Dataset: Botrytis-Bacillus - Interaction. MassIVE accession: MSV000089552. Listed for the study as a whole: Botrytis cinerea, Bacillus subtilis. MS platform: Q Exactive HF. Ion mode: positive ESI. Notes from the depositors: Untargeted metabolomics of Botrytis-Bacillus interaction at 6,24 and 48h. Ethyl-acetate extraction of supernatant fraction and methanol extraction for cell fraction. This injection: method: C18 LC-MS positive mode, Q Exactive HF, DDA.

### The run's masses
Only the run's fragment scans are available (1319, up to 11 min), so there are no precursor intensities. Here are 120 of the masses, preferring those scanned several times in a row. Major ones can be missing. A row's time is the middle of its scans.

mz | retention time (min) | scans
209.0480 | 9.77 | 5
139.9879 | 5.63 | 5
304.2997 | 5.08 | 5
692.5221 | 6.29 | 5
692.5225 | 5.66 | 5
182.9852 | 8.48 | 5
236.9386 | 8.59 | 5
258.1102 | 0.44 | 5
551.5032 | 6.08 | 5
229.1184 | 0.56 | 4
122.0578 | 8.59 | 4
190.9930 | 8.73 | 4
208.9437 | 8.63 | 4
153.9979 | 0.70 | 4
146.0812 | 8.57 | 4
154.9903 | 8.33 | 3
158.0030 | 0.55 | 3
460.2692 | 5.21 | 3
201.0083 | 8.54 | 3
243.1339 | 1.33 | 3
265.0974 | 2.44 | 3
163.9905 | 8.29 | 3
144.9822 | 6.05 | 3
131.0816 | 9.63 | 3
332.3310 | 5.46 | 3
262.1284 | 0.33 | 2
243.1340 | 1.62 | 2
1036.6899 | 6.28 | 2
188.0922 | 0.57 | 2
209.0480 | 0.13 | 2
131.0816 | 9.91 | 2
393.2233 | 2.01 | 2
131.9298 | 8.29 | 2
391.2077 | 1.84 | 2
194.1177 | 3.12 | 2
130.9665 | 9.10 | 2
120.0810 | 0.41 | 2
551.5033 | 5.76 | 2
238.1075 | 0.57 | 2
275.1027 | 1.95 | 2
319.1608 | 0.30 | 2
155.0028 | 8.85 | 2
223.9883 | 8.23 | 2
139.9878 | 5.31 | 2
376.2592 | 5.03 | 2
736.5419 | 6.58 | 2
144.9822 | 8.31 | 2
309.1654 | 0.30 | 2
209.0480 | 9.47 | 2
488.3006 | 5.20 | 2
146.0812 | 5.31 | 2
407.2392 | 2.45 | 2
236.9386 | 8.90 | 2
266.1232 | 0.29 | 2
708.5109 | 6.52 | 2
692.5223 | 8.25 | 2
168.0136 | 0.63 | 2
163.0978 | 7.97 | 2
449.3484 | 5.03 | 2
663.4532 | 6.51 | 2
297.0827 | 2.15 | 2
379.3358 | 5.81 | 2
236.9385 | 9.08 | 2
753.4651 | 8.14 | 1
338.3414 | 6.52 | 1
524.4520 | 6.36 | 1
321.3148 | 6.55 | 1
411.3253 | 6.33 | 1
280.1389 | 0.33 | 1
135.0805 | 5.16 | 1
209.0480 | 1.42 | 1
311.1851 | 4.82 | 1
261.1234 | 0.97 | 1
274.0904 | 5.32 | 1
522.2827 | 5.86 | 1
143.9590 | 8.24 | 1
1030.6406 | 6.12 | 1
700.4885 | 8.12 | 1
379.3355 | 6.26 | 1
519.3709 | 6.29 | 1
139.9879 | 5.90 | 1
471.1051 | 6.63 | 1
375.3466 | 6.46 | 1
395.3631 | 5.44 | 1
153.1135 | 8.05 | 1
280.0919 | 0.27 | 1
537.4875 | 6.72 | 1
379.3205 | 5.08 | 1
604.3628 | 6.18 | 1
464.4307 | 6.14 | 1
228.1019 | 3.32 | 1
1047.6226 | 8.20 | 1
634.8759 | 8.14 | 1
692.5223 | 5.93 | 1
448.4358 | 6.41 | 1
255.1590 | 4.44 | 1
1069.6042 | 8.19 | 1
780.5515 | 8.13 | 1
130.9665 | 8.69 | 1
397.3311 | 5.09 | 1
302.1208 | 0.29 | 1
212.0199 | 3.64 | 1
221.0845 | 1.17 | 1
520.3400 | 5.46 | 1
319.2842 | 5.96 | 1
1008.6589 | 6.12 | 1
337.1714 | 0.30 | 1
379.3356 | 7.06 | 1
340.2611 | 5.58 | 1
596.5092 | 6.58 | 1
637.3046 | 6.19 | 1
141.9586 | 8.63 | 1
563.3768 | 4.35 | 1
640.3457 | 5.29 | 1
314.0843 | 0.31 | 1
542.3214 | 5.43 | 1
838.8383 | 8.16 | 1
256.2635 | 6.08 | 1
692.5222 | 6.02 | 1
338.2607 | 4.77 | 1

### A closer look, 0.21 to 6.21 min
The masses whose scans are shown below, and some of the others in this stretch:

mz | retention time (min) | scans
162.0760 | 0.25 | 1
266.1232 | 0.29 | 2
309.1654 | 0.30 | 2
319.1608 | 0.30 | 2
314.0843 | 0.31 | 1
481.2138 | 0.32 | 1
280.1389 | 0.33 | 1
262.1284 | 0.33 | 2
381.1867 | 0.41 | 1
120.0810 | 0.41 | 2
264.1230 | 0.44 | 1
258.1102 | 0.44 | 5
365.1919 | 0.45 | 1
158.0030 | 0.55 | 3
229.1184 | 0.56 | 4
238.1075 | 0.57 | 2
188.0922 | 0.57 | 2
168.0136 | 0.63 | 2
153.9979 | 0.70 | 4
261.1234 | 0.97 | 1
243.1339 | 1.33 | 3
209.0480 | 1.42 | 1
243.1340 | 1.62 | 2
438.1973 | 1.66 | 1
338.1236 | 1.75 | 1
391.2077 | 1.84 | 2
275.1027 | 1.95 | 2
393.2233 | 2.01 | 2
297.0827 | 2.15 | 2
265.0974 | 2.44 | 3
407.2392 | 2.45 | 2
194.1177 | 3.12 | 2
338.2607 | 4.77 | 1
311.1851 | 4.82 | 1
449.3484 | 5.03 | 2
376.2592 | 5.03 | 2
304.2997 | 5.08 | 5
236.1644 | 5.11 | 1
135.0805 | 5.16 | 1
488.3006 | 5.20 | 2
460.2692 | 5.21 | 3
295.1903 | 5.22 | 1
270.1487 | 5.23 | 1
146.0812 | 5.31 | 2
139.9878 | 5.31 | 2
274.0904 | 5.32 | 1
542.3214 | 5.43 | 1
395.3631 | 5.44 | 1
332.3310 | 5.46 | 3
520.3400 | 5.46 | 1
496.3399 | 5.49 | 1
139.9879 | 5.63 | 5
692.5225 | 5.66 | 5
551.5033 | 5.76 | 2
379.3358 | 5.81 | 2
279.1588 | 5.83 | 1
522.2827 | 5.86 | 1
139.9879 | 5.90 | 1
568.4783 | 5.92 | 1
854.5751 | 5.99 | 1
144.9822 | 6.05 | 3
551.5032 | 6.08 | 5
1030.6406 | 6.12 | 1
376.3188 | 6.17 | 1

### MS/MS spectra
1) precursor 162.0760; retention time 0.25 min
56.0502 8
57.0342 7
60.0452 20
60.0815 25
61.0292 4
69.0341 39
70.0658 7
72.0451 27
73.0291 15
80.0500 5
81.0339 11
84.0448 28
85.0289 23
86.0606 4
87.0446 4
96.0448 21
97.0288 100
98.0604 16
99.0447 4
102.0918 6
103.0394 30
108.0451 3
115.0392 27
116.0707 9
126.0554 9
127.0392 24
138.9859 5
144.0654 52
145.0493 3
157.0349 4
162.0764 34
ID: Tentatively Glucosamine, NC1C(O)OC(CO)C(O)C1O or a related isomer (C6H13NO5, [M+H-H2O]+).
Peaks: 56.0502 = C3H6N+ (loss of C3H6O4); 57.0342 = C3H5O+ (loss of C3H7NO3); 60.0452 = C2H6NO+ (loss of C4H6O3); 60.0815 = C3H10N+ (loss of C3H2O4); 61.0292 = C2H5O2+ (loss of C4H7NO2); 69.0341 = C4H5O+ (loss of C2H7NO3); 70.0658 = C4H8N+ (loss of C2H4O4); 72.0451 = C3H6NO+ (loss of C3H6O3); 73.0291 = C3H5O2+ (loss of C3H7NO2); 80.0500 = C5H6N+; 81.0339 = C5H5O+; 84.0448 = C4H6NO+ (loss of C2H6O3); 85.0289 = C4H5O2+ (loss of C2H7NO2); 86.0606 = C4H8NO+ (loss of C2H4O3); 87.0446 = C4H7O2+ (loss of C2H5NO2); 96.0448 = C5H6NO+; 97.0288 = C5H5O2+; 98.0604 = C5H8NO+ (loss of CH2O2 + H2O); 99.0447 = C5H7O2+ (loss of CH5NO2); 103.0394 = C4H7O3+ (loss of C2H5NO); 115.0392 = C5H7O3+ (loss of CH5NO); 116.0707 = C5H10NO2+ (loss of CH2O2); 126.0554 = C6H8NO2+ (loss of 2 H2O); 127.0392 = C6H7O3+ (loss of H2O + NH3); 144.0654 = C6H10NO3+ (loss of H2O); 162.0764 = C6H12NO4+ precursor
Structure candidates for C6H13NO5 [M+H-H2O]+, most likely first: Glucosamine, NC1C(O)OC(CO)C(O)C1O 34%; 1-amino-3,4,5,6-tetrahydroxyhexan-2-one, NCC(=O)C(O)C(O)C(O)CO 15%; 3-amino-3-deoxy-glucopyranose, NC1C(O)C(O)OC(CO)C1O 9%; 2-amino-3,4,5,6-tetrahydroxyhexanal, NC(C=O)C(O)C(O)C(O)CO 6%; 4-amino-2-(hydroxymethyl)oxane-2,3,5-triol, NC1C(O)COC(O)(CO)C1O 4%; not listed 32%

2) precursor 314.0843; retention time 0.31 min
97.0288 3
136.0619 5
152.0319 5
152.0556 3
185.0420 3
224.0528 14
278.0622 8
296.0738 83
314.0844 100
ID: The ion is C11H17NNaO8+.
Peaks: 97.0288 = C5H5O2+; 152.0319 = C5H7NNaO3+ (loss of C6H10O5); 185.0420 = C6H10NaO5+ (loss of C5H7NO3); 224.0528 = C8H11NNaO5+ (loss of C3H6O3); 296.0738 = C11H15NNaO7+ (loss of H2O); 314.0844 = C11H17NNaO8+ precursor

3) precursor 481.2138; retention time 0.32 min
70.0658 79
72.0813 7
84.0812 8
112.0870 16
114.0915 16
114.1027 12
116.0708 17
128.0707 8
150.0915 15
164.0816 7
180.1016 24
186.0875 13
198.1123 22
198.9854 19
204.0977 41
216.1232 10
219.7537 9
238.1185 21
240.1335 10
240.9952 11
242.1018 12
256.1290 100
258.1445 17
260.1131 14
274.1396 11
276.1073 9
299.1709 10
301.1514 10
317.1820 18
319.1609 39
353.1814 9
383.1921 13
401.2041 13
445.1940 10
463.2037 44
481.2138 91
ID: C18H33N4O11+; most likely C18H32N4O11 as [M+H]+. No structure assigned.
Peaks: 70.0658 = C4H8N+; 72.0813 = C4H10N+; 84.0812 = C5H10N+; 112.0870 = C5H10N3+; 114.0915 = C6H12NO+; 114.1027 = C5H12N3+; 116.0708 = C5H10NO2+; 128.0707 = C6H10NO2+; 150.0915 = C9H12NO+; 164.0816 = C8H10N3O+; 180.1016 = C10H14NO2+; 186.0875 = C7H12N3O3+; 198.1123 = C10H16NO3+; 204.0977 = C7H14N3O4+; 216.1232 = C10H18NO4+; 238.1185 = C11H16N3O3+; 240.9952 = C4H5N2O10+; 256.1290 = C11H18N3O4+; 258.1445 = C11H20N3O4+; 260.1131 = C11H18NO6+; 274.1396 = C11H20N3O5+; 299.1709 = C12H27O8+ (loss of C6H6N4O3); 301.1514 = C12H21N4O5+ (loss of C6H12O6); 317.1820 = C13H25N4O5+ (loss of C5H8O6); 319.1609 = C12H23N4O6+ (loss of C6H10O5); 353.1814 = C15H29O9+ (loss of C3H4N4O2); 401.2041 = C17H29N4O7+ (loss of CH4O4); 445.1940 = C18H29N4O9+ (loss of 2 H2O); 463.2037 = C18H31N4O10+ (loss of H2O); 481.2138 = C18H33N4O11+ precursor

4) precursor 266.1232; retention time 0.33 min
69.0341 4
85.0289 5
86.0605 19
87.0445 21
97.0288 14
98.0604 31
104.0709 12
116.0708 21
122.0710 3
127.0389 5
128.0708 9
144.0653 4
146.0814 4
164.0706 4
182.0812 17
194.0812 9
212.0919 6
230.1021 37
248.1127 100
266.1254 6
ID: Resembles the [M+H]+ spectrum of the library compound (O=CC(NCC(O)CO)C(O)C(O)C(O)CO, m/z 254.1234); the precursor differs by +C. 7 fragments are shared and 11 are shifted. So [M+H]+ of C10H19NO7. Treat the relationship as a lead only.
Peaks: 85.0289 = C4H5O2+ (loss of C6H15NO5); 86.0605 = C4H8NO+ (loss of C6H12O6); 97.0288 = C5H5O2+; 98.0604 = C5H8NO+ (loss of C5H12O6); 104.0709 = C4H10NO2+ (loss of C6H10O5); 116.0708 = C5H10NO2+ (loss of C5H10O5); 127.0389 = C6H7O3+; 128.0708 = C6H10NO2+ (loss of C4H10O5); 144.0653 = C6H10NO3+ (loss of C4H10O4); 146.0814 = C6H12NO3+ (loss of C4H8O4); 164.0706 = C9H10NO2+; 182.0812 = C9H12NO3+; 194.0812 = C10H12NO3+; 212.0919 = C10H14NO4+ (loss of 3 H2O); 230.1021 = C10H16NO5+ (loss of 2 H2O); 248.1127 = C10H18NO6+ (loss of H2O); 266.1254 = C10H20NO7+ precursor

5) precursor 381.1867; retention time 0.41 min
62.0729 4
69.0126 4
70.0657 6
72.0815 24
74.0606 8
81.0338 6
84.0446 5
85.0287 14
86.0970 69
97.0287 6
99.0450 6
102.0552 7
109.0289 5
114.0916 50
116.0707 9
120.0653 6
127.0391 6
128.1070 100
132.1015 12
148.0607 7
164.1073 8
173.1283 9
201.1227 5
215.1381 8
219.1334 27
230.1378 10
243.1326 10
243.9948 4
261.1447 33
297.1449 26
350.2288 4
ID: C15H29N2O9+; most likely C15H28N2O9 as [M+H]+. No structure assigned.
Peaks: 70.0657 = C4H8N+; 72.0815 = C4H10N+; 74.0606 = C3H8NO+; 81.0338 = C5H5O+; 84.0446 = C4H6NO+; 85.0287 = C4H5O2+; 86.0970 = C5H12N+; 97.0287 = C5H5O2+; 99.0450 = C5H7O2+; 102.0552 = C4H8NO2+; 109.0289 = C6H5O2+; 114.0916 = C6H12NO+; 116.0707 = C5H10NO2+; 120.0653 = C4H10NO3+; 127.0391 = C6H7O3+; 128.1070 = C7H14NO+; 132.1015 = C6H14NO2+; 148.0607 = C5H10NO4+; 164.1073 = C10H14NO+; 173.1283 = C8H17N2O2+; 219.1334 = C9H19N2O4+ (loss of C6H10O5); 261.1447 = C11H21N2O5+ (loss of C4H8O4); 297.1449 = C14H21N2O5+

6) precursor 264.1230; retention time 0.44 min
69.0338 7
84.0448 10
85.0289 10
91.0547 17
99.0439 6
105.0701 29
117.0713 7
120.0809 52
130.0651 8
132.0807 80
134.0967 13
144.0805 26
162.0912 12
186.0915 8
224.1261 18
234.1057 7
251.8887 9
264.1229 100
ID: The ion is C14H18NO4+.
Peaks: 69.0338 = C4H5O+ (loss of C10H13NO3); 84.0448 = C4H6NO+ (loss of C10H12O3); 85.0289 = C4H5O2+ (loss of C10H13NO2); 91.0547 = C7H7+ (loss of C7H11NO4); 99.0439 = C5H7O2+ (loss of C9H11NO2); 105.0701 = C8H9+ (loss of C6H9NO4); 120.0809 = C8H10N+ (loss of C6H8O4); 130.0651 = C9H8N+ (loss of C5H10O4); 132.0807 = C9H10N+ (loss of C5H8O4); 134.0967 = C9H12N+ (loss of C5H6O4); 144.0805 = C10H10N+ (loss of C4H8O4); 162.0912 = C10H12NO+ (loss of C4H6O3); 186.0915 = C12H12NO+ (loss of C2H6O3); 264.1229 = C14H18NO4+ precursor

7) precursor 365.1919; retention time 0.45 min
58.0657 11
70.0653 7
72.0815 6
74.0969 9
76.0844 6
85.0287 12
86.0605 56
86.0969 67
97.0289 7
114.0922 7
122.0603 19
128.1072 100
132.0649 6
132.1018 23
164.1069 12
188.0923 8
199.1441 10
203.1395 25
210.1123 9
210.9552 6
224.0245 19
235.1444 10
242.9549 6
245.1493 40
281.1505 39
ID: C15H29N2O8+; most likely C15H28N2O8 as [M+H]+. No structure assigned. Likely class: Carboxylic acids and derivatives.
Peaks: 58.0657 = C3H8N+; 70.0653 = C4H8N+; 72.0815 = C4H10N+; 74.0969 = C4H12N+; 85.0287 = C4H5O2+; 86.0605 = C4H8NO+; 86.0969 = C5H12N+; 97.0289 = C5H5O2+; 114.0922 = C6H12NO+; 122.0603 = C7H8NO+; 128.1072 = C7H14NO+; 132.0649 = C5H10NO3+; 132.1018 = C6H14NO2+; 164.1069 = C10H14NO+; 188.0923 = C8H14NO4+ (loss of C7H15NO4); 199.1441 = C10H19N2O2+ (loss of C5H10O6); 203.1395 = C9H19N2O3+ (loss of C6H10O5); 235.1444 = C13H19N2O2+; 245.1493 = C11H21N2O4+ (loss of C4H8O4); 281.1505 = C14H21N2O4+

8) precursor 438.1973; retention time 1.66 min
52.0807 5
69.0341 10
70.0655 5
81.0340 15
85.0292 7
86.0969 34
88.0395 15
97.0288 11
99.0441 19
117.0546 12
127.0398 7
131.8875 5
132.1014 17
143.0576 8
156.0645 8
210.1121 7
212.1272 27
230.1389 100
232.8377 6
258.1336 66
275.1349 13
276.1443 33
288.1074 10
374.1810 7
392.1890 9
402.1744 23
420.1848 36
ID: The ion is C18H32NO11+.
Peaks: 69.0341 = C4H5O+; 70.0655 = C4H8N+; 81.0340 = C5H5O+; 85.0292 = C4H5O2+; 86.0969 = C5H12N+; 88.0395 = C3H6NO2+; 97.0288 = C5H5O2+; 99.0441 = C5H7O2+; 117.0546 = C5H9O3+; 127.0398 = C6H7O3+; 132.1014 = C6H14NO2+; 210.1121 = C11H16NO3+; 230.1389 = C11H20NO4+; 258.1336 = C12H20NO5+ (loss of C6H12O6); 276.1443 = C12H22NO6+ (loss of C6H10O5); 288.1074 = C12H18NO7+ (loss of C6H14O4); 374.1810 = C17H28NO8+ (loss of CH2O2 + H2O)

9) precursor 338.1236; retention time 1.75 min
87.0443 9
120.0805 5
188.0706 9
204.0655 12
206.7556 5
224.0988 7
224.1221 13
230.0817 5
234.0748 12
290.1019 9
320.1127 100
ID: The ion is C16H20NO7+.
Peaks: 87.0443 = C4H7O2+; 120.0805 = C8H10N+; 188.0706 = C11H10NO2+ (loss of C5H10O5); 204.0655 = C11H10NO3+ (loss of C5H10O4); 230.0817 = C13H12NO3+ (loss of C3H8O4); 290.1019 = C15H16NO5+ (loss of CH4O2); 320.1127 = C16H18NO6+ (loss of H2O)

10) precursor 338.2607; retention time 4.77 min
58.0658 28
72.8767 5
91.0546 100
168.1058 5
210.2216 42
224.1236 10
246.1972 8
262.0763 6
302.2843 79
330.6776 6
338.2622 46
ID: The ion is C21H37ClN+.
Peaks: 58.0658 = C3H8N+; 91.0546 = C7H7+; 210.2216 = C14H28N+ (loss of C7H9Cl); 302.2843 = C21H36N+ (loss of HCl); 338.2622 = C21H37ClN+ precursor

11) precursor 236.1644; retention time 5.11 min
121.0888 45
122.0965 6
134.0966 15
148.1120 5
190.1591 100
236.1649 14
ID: C14H22NO2+; most likely C14H21NO2 as [M+H]+. No structure assigned.
Peaks: 121.0888 = C8H11N+•; 122.0965 = C8H12N+ (loss of C6H10O2); 134.0966 = C9H12N+ (loss of C5H10O2); 148.1120 = C10H14N+ (loss of C4H8O2); 190.1591 = C13H20N+ (loss of CH2O2); 236.1649 = C14H22NO2+ precursor
Structure candidates for C14H21NO2 [M+H]+, most likely first: 2-(2,6-dimethylanilino)-4-methylpentanoic acid, Cc1cccc(C)c1NC(CC(C)C)C(=O)O 11%; 2-(3,5-dimethylanilino)-4-methylpentanoic acid, Cc1cc(C)cc(NC(CC(C)C)C(=O)O)c1 6%; not listed 83%

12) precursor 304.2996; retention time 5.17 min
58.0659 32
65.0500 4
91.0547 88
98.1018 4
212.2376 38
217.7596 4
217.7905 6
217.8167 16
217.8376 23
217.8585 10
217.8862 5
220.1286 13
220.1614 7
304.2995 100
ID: Benzododecinium, CCCCCCCCCCCC[N+](C)(C)Cc1ccccc1 or a close isomer (C21H38N, [M]+). Likely class: Benzene and substituted derivatives. This scan alone may not settle the call.
Peaks: 58.0659 = C3H8N+; 91.0547 = C7H7+; 212.2376 = C14H30N+ (loss of C7H8); 304.2995 = C21H38N+ precursor

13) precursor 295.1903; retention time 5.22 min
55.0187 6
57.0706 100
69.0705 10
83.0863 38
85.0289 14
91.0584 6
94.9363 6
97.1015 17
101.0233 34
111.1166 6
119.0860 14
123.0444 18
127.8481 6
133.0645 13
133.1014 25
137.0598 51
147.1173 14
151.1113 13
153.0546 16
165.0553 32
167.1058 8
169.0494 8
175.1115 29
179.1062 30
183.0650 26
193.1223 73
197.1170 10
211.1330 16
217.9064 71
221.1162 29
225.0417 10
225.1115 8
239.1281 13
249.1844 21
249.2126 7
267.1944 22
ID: The ion is C17H27O4+.
Peaks: 55.0187 = C3H3O+; 57.0706 = C4H9+; 69.0705 = C5H9+; 83.0863 = C6H11+; 85.0289 = C4H5O2+; 97.1015 = C7H13+ (loss of C10H14O4); 101.0233 = C4H5O3+ (loss of C13H22O); 111.1166 = C8H15+ (loss of C9H12O4); 119.0860 = C9H11+ (loss of C8H16O4); 123.0444 = C7H7O2+ (loss of C10H20O2); 133.0645 = C9H9O+ (loss of C8H18O3); 133.1014 = C10H13+ (loss of C7H14O4); 137.0598 = C8H9O2+ (loss of C9H18O2); 147.1173 = C11H15+ (loss of C6H12O4); 151.1113 = C10H15O+ (loss of C7H12O3); 153.0546 = C8H9O3+ (loss of C9H18O); 165.0553 = C9H9O3+ (loss of C8H18O); 169.0494 = C8H9O4+ (loss of C9H18); 175.1115 = C12H15O+ (loss of C5H12O3); 179.1062 = C11H15O2+ (loss of C6H12O2); 183.0650 = C9H11O4+ (loss of C8H16); 193.1223 = C12H17O2+ (loss of C5H10O2); 197.1170 = C11H17O3+ (loss of C6H10O); 211.1330 = C12H19O3+ (loss of C5H8O); 239.1281 = C13H19O4+ (loss of C4H8); 249.1844 = C16H25O2+ (loss of CH2O2)
Structure candidates for C17H26O4 [M+H]+, most likely first: CC(C)(C)C1=CC(O)(CCC(=O)O)C=C(C(C)(C)C)C1=O 14%; not listed 86%

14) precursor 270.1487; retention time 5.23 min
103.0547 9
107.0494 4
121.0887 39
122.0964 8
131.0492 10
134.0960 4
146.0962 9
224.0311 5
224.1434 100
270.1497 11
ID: C17H20NO2+; most likely C17H19NO2 as [M+H]+. No structure assigned.
Peaks: 103.0547 = C8H7+ (loss of C9H13NO2); 107.0494 = C7H7O+ (loss of C10H13NO); 121.0887 = C8H11N+•; 122.0964 = C8H12N+ (loss of C9H8O2); 131.0492 = C9H7O+ (loss of C8H13NO); 146.0962 = C10H12N+ (loss of C7H8O2); 224.1434 = C16H18N+ (loss of CH2O2); 270.1497 = C17H20NO2+ precursor
Structure candidates for C17H19NO2 [M+H]+, most likely first: Cc1cc(C)cc(NC(Cc2ccccc2)C(=O)O)c1 (in silico) 12%; 2-(3,4-dimethylanilino)-3-phenylpropanoic acid, Cc1ccc(NC(Cc2ccccc2)C(=O)O)cc1C 3%; 2-(2,6-dimethylanilino)-3-phenylpropanoic acid, Cc1cccc(C)c1NC(Cc1ccccc1)C(=O)O 3%; not listed 82%

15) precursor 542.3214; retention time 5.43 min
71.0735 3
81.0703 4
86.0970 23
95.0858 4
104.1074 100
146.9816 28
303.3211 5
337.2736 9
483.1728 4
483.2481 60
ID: C26H50NNaO7P+; most likely C26H50NO7P as [M+Na]+. No structure assigned. Likely class: Glycerophospholipids.
Peaks: 86.0970 = C5H12N+; 104.1074 = C5H14NO+; 146.9816 = C2H5NaO4P+; 337.2736 = C21H37O3+; 483.2481 = C23H41NaO7P+ (loss of C3H9N)

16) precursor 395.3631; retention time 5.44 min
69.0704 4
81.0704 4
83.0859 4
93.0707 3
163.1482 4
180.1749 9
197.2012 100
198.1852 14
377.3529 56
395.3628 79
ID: Tentative composition C24H47N2O2+.
Peaks: 69.0704 = C5H9+; 180.1749 = C12H22N+; 197.2012 = C12H25N2+ (loss of C12H22O2); 198.1852 = C12H24NO+ (loss of C12H23NO); 377.3529 = C24H45N2O+ (loss of H2O); 395.3628 = C24H47N2O2+ precursor

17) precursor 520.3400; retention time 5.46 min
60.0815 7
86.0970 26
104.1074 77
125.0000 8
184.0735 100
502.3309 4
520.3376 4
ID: Comes out with scan 15, and together they fit one molecule, C26H50NO7P, as [M+Na]+ there and [M+H]+ here. Lipid: LPC 18:2 (C26H50NO7P, [M+H]+).
Peaks: 60.0815 = C3H10N+; 86.0970 = C5H12N+; 104.1074 = C5H14NO+; 125.0000 = C2H6O4P+; 184.0735 = C5H15NO4P+; 502.3309 = C26H49NO6P+ (loss of H2O); 520.3376 = C26H51NO7P+ precursor

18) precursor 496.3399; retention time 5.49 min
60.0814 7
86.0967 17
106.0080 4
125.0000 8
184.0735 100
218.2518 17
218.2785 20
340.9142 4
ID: The ion is C24H51NO7P+. Likely class: Glycerophospholipids.
Peaks: 60.0814 = C3H10N+; 86.0967 = C5H12N+; 125.0000 = C2H6O4P+; 184.0735 = C5H15NO4P+

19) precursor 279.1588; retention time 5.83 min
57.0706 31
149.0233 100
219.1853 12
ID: C16H23O4+; most likely C16H22O4 as [M+H]+. No structure assigned.
Peaks: 57.0706 = C4H9+; 149.0233 = C8H5O3+ (loss of C8H18O)

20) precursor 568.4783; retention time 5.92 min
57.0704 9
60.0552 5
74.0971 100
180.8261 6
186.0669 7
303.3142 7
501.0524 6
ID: Low-mass fragments fit 74.0971 C4H12N+, 57.0704 C4H9+. No formula scored well. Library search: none.

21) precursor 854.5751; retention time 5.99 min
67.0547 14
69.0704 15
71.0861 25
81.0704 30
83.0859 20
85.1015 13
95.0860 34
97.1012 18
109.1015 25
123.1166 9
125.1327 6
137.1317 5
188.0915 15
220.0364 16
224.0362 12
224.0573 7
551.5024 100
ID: The ion is C43H85NO13P+. Likely class: Glycerophospholipids.
Peaks: 67.0547 = C5H7+; 69.0704 = C5H9+; 71.0861 = C5H11+; 81.0704 = C6H9+; 83.0859 = C6H11+; 85.1015 = C6H13+; 95.0860 = C7H11+; 97.1012 = C7H13+; 109.1015 = C8H13+; 123.1166 = C9H15+; 125.1327 = C9H17+; 188.0915 = C8H14NO4+; 220.0364 = C7H11NO5P+

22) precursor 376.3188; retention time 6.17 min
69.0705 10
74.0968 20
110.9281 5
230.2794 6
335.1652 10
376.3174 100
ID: The ion is C22H43NNaO2+. Another ion of the same compound would help confirm this.
Peaks: 69.0705 = C5H9+; 74.0968 = C4H12N+; 376.3174 = C22H43NNaO2+ precursor

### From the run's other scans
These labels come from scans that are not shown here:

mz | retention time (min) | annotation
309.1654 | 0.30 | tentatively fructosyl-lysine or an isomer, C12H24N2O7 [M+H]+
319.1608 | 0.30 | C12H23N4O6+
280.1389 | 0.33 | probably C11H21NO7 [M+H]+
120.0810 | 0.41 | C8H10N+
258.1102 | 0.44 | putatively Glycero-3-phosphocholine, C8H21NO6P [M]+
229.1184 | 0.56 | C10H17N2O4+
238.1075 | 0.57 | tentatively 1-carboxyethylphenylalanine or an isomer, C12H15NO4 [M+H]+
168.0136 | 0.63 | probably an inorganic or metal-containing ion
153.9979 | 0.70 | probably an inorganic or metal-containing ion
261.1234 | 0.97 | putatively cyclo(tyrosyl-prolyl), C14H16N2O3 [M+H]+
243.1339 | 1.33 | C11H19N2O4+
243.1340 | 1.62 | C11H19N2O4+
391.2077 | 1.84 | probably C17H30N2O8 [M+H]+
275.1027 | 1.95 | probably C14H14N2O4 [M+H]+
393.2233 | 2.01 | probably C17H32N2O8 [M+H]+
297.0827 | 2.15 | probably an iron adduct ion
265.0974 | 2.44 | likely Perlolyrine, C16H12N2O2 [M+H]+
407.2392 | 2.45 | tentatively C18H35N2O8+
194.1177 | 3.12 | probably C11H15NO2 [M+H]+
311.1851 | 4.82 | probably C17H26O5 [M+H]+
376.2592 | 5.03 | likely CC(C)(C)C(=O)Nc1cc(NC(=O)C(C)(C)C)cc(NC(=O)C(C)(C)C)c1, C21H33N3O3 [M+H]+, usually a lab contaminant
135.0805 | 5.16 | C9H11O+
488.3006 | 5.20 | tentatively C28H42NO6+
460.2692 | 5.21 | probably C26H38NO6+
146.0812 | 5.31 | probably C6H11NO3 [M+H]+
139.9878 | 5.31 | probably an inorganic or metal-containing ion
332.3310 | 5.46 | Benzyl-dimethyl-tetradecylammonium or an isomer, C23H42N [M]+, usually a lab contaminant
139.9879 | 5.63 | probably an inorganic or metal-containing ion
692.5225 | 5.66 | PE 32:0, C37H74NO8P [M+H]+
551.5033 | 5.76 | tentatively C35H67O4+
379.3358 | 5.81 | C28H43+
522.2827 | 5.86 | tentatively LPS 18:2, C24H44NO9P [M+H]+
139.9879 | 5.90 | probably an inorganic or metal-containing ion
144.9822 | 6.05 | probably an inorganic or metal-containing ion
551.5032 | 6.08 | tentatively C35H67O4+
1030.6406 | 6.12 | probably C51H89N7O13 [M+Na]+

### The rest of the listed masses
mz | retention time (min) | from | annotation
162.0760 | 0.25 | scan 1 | tentatively Glucosamine or an isomer, C6H13NO5 [M+H-H2O]+
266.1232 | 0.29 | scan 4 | probably C10H19NO7 [M+H]+
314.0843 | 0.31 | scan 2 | C11H17NNaO8+
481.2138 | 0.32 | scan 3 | probably C18H32N4O11 [M+H]+
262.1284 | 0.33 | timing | probably [M+H-H2O]+ of the molecule that gives 280.1389 (C11H21NO7)
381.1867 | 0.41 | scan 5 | probably C15H28N2O9 [M+H]+
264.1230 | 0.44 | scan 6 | C14H18NO4+
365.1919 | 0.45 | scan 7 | probably C15H28N2O8 [M+H]+
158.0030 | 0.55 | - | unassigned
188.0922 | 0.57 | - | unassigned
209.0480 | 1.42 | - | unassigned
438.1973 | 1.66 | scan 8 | C18H32NO11+
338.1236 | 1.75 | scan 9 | C16H20NO7+
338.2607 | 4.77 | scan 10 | C21H37ClN+
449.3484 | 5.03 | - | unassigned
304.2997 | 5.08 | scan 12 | likely Benzododecinium or an isomer, C21H38N [M]+, usually a lab contaminant
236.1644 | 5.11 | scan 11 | probably C14H21NO2 [M+H]+
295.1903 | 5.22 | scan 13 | C17H27O4+
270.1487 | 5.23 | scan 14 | probably C17H19NO2 [M+H]+
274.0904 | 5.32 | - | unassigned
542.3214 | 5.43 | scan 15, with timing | probably [M+Na]+ of the molecule that gives 520.3400 (LPC 18:2)
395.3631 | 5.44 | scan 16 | tentatively C24H47N2O2+
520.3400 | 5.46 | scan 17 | LPC 18:2, C26H50NO7P [M+H]+
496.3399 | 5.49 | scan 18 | C24H51NO7P+
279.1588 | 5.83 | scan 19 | probably C16H22O4 [M+H]+
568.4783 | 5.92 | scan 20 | unassigned
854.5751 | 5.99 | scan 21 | C43H85NO13P+
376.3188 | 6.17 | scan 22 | probably C22H43NNaO2+

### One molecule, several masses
- At 0.33 min, 2 masses probably come from one molecule, C11H21NO7: 280.1389 [M+H]+ and 262.1284 [M+H-H2O]+.
- At 5.46 min, 2 masses probably come from one molecule, LPC 18:2 (C26H50NO7P): 520.3400 [M+H]+ and 542.3214 [M+Na]+.